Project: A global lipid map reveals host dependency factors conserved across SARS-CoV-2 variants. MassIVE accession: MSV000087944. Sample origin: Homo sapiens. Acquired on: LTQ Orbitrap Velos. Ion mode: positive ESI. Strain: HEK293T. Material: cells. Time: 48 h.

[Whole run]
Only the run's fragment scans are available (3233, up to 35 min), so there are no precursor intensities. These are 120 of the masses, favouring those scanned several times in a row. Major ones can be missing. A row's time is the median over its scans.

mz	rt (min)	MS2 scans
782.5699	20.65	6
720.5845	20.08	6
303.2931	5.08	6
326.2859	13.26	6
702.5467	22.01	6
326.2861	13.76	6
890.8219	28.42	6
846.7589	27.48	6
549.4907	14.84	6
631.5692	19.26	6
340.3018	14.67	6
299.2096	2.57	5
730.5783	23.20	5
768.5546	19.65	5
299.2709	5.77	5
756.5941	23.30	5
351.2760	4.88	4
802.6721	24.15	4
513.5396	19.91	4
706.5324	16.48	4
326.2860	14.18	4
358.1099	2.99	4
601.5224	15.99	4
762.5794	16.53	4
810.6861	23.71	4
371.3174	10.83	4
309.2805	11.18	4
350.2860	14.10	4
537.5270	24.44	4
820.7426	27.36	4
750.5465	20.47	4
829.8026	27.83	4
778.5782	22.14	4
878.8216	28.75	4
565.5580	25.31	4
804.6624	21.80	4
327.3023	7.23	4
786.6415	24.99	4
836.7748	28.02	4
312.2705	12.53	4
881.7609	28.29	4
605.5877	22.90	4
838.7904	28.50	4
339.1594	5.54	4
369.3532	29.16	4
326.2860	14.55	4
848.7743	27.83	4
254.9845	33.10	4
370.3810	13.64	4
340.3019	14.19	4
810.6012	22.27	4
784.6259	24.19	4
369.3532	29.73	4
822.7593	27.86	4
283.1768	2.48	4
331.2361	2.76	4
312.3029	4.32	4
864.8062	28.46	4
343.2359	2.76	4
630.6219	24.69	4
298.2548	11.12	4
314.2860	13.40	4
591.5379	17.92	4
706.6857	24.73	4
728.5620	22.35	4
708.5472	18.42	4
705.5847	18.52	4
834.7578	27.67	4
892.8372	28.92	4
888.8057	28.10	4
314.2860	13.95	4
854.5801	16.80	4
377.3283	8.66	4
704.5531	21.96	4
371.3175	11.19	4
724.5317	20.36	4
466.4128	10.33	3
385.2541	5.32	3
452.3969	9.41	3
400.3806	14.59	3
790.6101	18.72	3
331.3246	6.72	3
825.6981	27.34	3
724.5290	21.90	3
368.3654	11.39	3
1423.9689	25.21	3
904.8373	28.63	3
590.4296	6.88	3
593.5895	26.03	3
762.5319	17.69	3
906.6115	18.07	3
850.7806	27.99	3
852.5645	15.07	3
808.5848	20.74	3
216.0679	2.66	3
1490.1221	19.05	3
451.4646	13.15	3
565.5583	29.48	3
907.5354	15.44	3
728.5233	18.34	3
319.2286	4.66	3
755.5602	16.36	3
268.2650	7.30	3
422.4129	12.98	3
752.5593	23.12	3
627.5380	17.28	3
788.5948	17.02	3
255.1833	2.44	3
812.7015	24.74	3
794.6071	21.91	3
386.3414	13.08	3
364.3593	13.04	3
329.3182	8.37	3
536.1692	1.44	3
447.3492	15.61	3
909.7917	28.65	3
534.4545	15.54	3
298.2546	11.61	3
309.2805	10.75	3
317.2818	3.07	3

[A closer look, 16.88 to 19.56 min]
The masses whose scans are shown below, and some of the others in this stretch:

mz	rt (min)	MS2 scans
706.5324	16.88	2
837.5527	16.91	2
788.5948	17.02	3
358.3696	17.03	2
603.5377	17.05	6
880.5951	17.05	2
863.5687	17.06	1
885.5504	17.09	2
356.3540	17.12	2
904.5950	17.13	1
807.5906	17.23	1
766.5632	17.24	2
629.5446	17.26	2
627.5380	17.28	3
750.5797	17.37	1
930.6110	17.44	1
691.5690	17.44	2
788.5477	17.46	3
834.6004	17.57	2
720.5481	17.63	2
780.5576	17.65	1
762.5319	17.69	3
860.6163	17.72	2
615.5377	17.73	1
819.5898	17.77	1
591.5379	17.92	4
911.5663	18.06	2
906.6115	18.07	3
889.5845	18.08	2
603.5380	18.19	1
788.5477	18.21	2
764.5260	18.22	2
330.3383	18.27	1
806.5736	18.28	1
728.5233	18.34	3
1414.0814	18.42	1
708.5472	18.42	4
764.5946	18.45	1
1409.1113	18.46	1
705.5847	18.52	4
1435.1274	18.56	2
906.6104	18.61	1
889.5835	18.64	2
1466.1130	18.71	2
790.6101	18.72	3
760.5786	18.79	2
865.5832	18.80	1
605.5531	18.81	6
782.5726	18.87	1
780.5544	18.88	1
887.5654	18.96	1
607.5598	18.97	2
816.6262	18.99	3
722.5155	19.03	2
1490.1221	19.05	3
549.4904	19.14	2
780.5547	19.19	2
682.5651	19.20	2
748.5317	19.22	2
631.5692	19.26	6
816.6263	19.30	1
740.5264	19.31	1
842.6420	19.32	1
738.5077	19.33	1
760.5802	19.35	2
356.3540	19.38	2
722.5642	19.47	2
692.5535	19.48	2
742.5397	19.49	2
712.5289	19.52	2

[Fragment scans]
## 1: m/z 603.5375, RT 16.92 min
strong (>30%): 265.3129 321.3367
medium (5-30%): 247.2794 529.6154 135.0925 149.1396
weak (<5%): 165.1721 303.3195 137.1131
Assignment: Composition C39H71O4+; not identified further. A better scan would help confirm this. Much of the strong signal is not assigned to this ion.

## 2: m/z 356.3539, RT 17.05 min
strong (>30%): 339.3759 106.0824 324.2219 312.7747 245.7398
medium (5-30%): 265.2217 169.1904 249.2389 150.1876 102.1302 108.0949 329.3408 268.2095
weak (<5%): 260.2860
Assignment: Tentative composition C22H46NO2+. Much of the strong signal is not assigned to this ion.

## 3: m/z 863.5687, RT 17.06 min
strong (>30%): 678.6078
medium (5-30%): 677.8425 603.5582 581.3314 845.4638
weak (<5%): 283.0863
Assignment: Tentative composition C45H84O13P+. Another ion of the same compound would help confirm this.

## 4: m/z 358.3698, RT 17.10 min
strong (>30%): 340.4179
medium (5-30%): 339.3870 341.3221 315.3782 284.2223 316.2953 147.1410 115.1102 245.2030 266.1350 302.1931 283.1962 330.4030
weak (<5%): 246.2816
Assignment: Tentative composition C22H48NO2+. Much of the strong signal is not assigned to this ion.

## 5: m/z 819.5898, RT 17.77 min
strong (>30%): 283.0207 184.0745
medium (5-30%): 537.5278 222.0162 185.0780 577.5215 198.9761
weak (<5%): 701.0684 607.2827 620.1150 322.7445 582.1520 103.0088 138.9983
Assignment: Tentative composition C43H84N2O10P+. Another ion of the same compound would help confirm this.

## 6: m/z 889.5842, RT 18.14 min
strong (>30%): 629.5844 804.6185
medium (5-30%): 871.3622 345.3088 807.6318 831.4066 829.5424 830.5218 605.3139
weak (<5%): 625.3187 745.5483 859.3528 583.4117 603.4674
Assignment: A weak lead: PI 38:3, C47H85O13P, [M+H]+. A better scan would help confirm this.
Assigned peaks:
- 605.3139 = C29H50O11P+
- 603.4674 = C37H63O6+

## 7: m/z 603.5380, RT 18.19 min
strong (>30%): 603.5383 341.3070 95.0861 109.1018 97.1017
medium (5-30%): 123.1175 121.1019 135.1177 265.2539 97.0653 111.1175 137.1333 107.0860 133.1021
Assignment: C39H71O4+; most likely C39H72O5 as [M+H-H2O]+. No structure assigned. Likely class: Glycerolipids.
Assigned peaks:
- 603.5383 = precursor
- 341.3070 = C21H41O3+
- 265.2539 = C18H33O+
- 137.1333 = C10H17+
- 135.1177 = C10H15+
- 133.1021 = C10H13+
- 123.1175 = C9H15+
- 121.1019 = C9H13+
- 111.1175 = C8H15+
- 109.1018 = C8H13+
- 107.0860 = C8H11+
- 97.1017 = C7H13+
- 97.0653 = C6H9O+
- 95.0861 = C7H11+

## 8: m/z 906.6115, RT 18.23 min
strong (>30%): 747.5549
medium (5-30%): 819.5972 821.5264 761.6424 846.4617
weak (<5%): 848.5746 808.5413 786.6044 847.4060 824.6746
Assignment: Tentative composition C47H89NO13P+. A better scan would help confirm this.

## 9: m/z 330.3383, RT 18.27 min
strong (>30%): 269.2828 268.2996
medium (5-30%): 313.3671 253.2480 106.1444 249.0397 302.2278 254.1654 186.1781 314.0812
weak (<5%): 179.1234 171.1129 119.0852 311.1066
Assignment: Tentative composition C20H44NO2+.

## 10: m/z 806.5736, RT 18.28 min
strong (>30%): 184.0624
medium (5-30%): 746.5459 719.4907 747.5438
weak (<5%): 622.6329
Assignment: C46H81NO8P+; most likely C46H80NO8P as [M+H]+. No structure assigned. A better scan would help confirm this.
Assigned peaks:
- 719.4907 = C41H70NO7P+•
- 184.0624 = C8H10NO4+

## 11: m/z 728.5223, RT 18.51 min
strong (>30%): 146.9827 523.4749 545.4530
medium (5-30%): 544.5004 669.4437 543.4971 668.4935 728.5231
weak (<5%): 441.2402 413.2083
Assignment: C38H76NNaO8P+; most likely C38H76NO8P as [M+Na]+. No structure assigned. Likely class: Glycerophospholipids.
Assigned peaks:
- 728.5231 = precursor
- 523.4749 = C33H63O4+
- 146.9827 = C2H5NaO4P+

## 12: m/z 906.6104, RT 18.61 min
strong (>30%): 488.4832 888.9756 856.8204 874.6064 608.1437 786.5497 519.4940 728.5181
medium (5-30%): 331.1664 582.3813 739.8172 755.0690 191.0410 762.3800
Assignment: Tentative composition C47H89NO13P+.

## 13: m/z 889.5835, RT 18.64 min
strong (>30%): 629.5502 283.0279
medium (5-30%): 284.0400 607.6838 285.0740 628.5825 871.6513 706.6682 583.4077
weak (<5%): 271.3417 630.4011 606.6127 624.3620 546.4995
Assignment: Tentative composition C47H86O13P+.

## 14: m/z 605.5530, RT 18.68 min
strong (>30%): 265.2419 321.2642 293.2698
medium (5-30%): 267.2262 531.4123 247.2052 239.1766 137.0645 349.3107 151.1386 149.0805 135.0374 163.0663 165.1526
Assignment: Tentative composition C39H73O4+. A better scan would help confirm this. Much of the strong signal is not assigned to this ion.

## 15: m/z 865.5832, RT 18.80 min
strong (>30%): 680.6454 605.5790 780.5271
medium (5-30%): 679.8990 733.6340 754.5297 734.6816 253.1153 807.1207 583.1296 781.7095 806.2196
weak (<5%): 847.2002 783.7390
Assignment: Tentative composition C45H86O13P+. Another ion of the same compound would help confirm this. Much of the strong signal is not assigned to this ion.

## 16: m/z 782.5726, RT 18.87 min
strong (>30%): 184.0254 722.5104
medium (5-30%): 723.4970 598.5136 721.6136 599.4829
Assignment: Probably PC 36:4, C44H80NO8P, as [M+H]+.

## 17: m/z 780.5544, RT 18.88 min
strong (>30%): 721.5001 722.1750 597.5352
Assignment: Composition C42H80NNaO8P+; not identified further. A better scan would help confirm this.

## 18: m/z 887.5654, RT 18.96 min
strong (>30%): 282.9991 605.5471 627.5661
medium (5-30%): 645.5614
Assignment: C45H85NaO13P+; most likely C45H85O13P as [M+Na]+. No structure assigned. A better scan would help confirm this.

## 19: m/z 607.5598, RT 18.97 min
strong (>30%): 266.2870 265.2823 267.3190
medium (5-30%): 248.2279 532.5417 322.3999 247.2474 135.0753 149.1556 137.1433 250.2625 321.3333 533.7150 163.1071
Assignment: Tentative composition C39H73O4+. The selected precursor is its M+2 isotope peak.

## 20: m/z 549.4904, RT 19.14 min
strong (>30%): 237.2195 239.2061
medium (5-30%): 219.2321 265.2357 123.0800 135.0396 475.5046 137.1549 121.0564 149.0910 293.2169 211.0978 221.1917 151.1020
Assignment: Composition C35H65O4+; not identified further. A better scan would help confirm this. Much of the strong signal is not assigned to this ion.

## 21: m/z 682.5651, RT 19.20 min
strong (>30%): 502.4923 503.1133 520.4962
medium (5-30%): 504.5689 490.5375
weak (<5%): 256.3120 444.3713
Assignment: Composition C40H76NO7+; not identified further. A better scan would help confirm this.

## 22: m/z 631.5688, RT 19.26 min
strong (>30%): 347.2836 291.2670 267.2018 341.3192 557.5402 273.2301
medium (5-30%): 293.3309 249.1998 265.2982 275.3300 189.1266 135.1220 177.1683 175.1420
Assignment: Tentative composition C41H75O4+. Much of the strong signal is not assigned to this ion.

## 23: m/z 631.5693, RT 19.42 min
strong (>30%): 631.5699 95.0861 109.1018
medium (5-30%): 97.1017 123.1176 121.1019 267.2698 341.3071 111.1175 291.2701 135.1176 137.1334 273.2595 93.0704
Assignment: C41H75O4+; most likely C41H76O5 as [M+H-H2O]+. No structure assigned. Likely class: Glycerolipids.
Assigned peaks:
- 631.5699 = precursor
- 341.3071 = C21H41O3+
- 291.2701 = C20H35O+
- 273.2595 = C20H33+
- 267.2698 = C18H35O+
- 137.1334 = C10H17+
- 135.1176 = C10H15+
- 123.1176 = C9H15+
- 121.1019 = C9H13+
- 111.1175 = C8H15+
- 109.1018 = C8H13+
- 97.1017 = C7H13+
- 95.0861 = C7H11+
- 93.0704 = C7H9+

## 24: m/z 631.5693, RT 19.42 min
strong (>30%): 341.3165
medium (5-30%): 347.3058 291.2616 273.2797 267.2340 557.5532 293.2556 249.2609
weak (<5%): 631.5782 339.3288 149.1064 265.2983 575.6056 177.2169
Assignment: Composition C41H75O4+; not identified further. A better scan would help confirm this. Much of the strong signal is not assigned to this ion.

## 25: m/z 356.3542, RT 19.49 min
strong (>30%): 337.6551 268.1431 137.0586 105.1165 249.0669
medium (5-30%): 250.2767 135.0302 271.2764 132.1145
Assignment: Composition C22H46NO2+; not identified further. Much of the strong signal is not assigned to this ion.

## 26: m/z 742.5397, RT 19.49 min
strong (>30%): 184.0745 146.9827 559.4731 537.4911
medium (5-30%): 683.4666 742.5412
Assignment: Tentative composition C39H78NNaO8P+. Likely class: Glycerophospholipids.
Assigned peaks:
- 742.5412 = precursor
- 683.4666 = C36H69NaO8P+ loss of C3H9N
- 559.4731 = C34H64NaO4+
- 537.4911 = C34H65O4+
- 146.9827 = C2H5NaO4P+

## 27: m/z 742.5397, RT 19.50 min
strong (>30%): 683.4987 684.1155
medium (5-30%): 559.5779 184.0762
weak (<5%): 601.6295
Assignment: Tentative composition C39H78NNaO8P+. A better scan would help confirm this.

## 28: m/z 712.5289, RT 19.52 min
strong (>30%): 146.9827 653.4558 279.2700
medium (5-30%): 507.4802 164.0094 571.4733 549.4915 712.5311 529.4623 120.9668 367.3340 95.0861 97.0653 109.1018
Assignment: Probably PC O-30:1, C38H76NO7P, as [M+Na]+.
Assigned peaks:
- 712.5311 = precursor
- 653.4558 = C35H67NaO7P+ loss of C3H9N
- 549.4915 = C35H65O4+
- 529.4623 = C33H62NaO3+
- 507.4802 = C33H63O3+
- 279.2700 = C19H35O+
- 164.0094 = C2H8NNaO4P+
- 146.9827 = C2H5NaO4P+
- 109.1018 = C8H13+
- 97.0653 = C6H9O+
- 95.0861 = C7H11+

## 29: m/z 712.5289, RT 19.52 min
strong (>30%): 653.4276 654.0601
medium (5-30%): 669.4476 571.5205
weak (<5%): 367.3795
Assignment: Composition C38H76NNaO7P+; not identified further. A better scan would help confirm this. Much of the strong signal is not assigned to this ion.

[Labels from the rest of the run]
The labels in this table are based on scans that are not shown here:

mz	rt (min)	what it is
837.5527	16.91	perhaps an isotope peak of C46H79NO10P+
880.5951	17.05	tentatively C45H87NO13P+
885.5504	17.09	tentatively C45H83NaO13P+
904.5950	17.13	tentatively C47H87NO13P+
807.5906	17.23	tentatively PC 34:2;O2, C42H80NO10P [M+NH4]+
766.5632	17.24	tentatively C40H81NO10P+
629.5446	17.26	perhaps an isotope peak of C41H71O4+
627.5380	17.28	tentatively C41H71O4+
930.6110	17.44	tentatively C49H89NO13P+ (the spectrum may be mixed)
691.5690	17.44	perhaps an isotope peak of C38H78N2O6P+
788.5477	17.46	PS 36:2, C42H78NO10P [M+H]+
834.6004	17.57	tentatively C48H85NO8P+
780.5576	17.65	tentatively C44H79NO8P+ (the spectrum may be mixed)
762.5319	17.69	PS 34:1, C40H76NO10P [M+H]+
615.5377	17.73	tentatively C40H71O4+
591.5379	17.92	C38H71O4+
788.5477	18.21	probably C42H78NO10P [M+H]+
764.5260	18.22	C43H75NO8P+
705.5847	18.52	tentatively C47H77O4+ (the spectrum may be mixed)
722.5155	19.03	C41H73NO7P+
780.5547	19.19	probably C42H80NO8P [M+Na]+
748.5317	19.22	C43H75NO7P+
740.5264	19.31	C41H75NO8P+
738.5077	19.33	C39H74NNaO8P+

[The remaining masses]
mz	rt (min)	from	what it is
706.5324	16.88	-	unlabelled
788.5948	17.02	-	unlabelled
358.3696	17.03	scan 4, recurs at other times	tentatively C22H48NO2+ (the spectrum may be mixed) (perhaps background, or a peak's tail)
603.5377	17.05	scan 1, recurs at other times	probably C39H71O4+ (the spectrum may be mixed) (perhaps background, or a peak's tail)
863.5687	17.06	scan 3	tentatively C45H84O13P+
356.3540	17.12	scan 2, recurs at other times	tentatively C22H46NO2+ (the spectrum may be mixed) (perhaps background, or a peak's tail)
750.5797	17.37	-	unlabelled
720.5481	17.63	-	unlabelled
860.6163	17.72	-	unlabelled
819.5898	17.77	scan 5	tentatively C43H84N2O10P+
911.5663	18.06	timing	probably [M+Na]+ of the molecule that gives 889.5845 (tentatively PI 38:3)
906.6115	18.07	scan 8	tentatively C47H89NO13P+
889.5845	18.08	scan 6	tentatively PI 38:3, C47H85O13P [M+H]+
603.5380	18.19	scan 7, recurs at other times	probably C39H72O5 [M+H-H2O]+ (perhaps background, or a peak's tail)
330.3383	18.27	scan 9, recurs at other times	tentatively C20H44NO2+ (perhaps background, or a peak's tail)
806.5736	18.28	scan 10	probably C46H80NO8P [M+H]+
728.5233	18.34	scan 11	probably C38H76NO8P [M+Na]+
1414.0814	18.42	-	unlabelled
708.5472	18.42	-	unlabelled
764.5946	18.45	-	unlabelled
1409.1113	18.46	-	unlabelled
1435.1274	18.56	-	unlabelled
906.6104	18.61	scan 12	tentatively C47H89NO13P+
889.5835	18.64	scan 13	tentatively C47H86O13P+
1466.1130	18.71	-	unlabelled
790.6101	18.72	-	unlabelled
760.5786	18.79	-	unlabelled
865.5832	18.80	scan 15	tentatively C45H86O13P+ (the spectrum may be mixed)
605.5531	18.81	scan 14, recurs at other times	tentatively C39H73O4+ (the spectrum may be mixed) (perhaps background, or a peak's tail)
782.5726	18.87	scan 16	likely PC 36:4, C44H80NO8P [M+H]+
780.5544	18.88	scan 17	probably C42H80NNaO8P+
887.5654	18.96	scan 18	probably C45H85O13P [M+Na]+
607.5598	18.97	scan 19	perhaps an isotope peak of C39H73O4+
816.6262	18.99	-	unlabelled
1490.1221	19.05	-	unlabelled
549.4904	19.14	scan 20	probably C35H65O4+ (the spectrum may be mixed)
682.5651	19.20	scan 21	probably C40H76NO7+
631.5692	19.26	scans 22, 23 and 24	probably C41H76O5 [M+H-H2O]+
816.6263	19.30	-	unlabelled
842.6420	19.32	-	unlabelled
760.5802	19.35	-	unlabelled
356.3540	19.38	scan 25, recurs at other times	probably C22H46NO2+ (the spectrum may be mixed) (perhaps background, or a peak's tail)
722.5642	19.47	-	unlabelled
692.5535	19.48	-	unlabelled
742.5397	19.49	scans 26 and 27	tentatively C39H78NNaO8P+
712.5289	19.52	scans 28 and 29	likely PC O-30:1, C38H76NO7P [M+Na]+

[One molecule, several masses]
- At 18.08 min, 2 masses probably come from one molecule, tentatively PI 38:3 (C47H85O13P): 889.5845 [M+H]+ and 911.5663 [M+Na]+.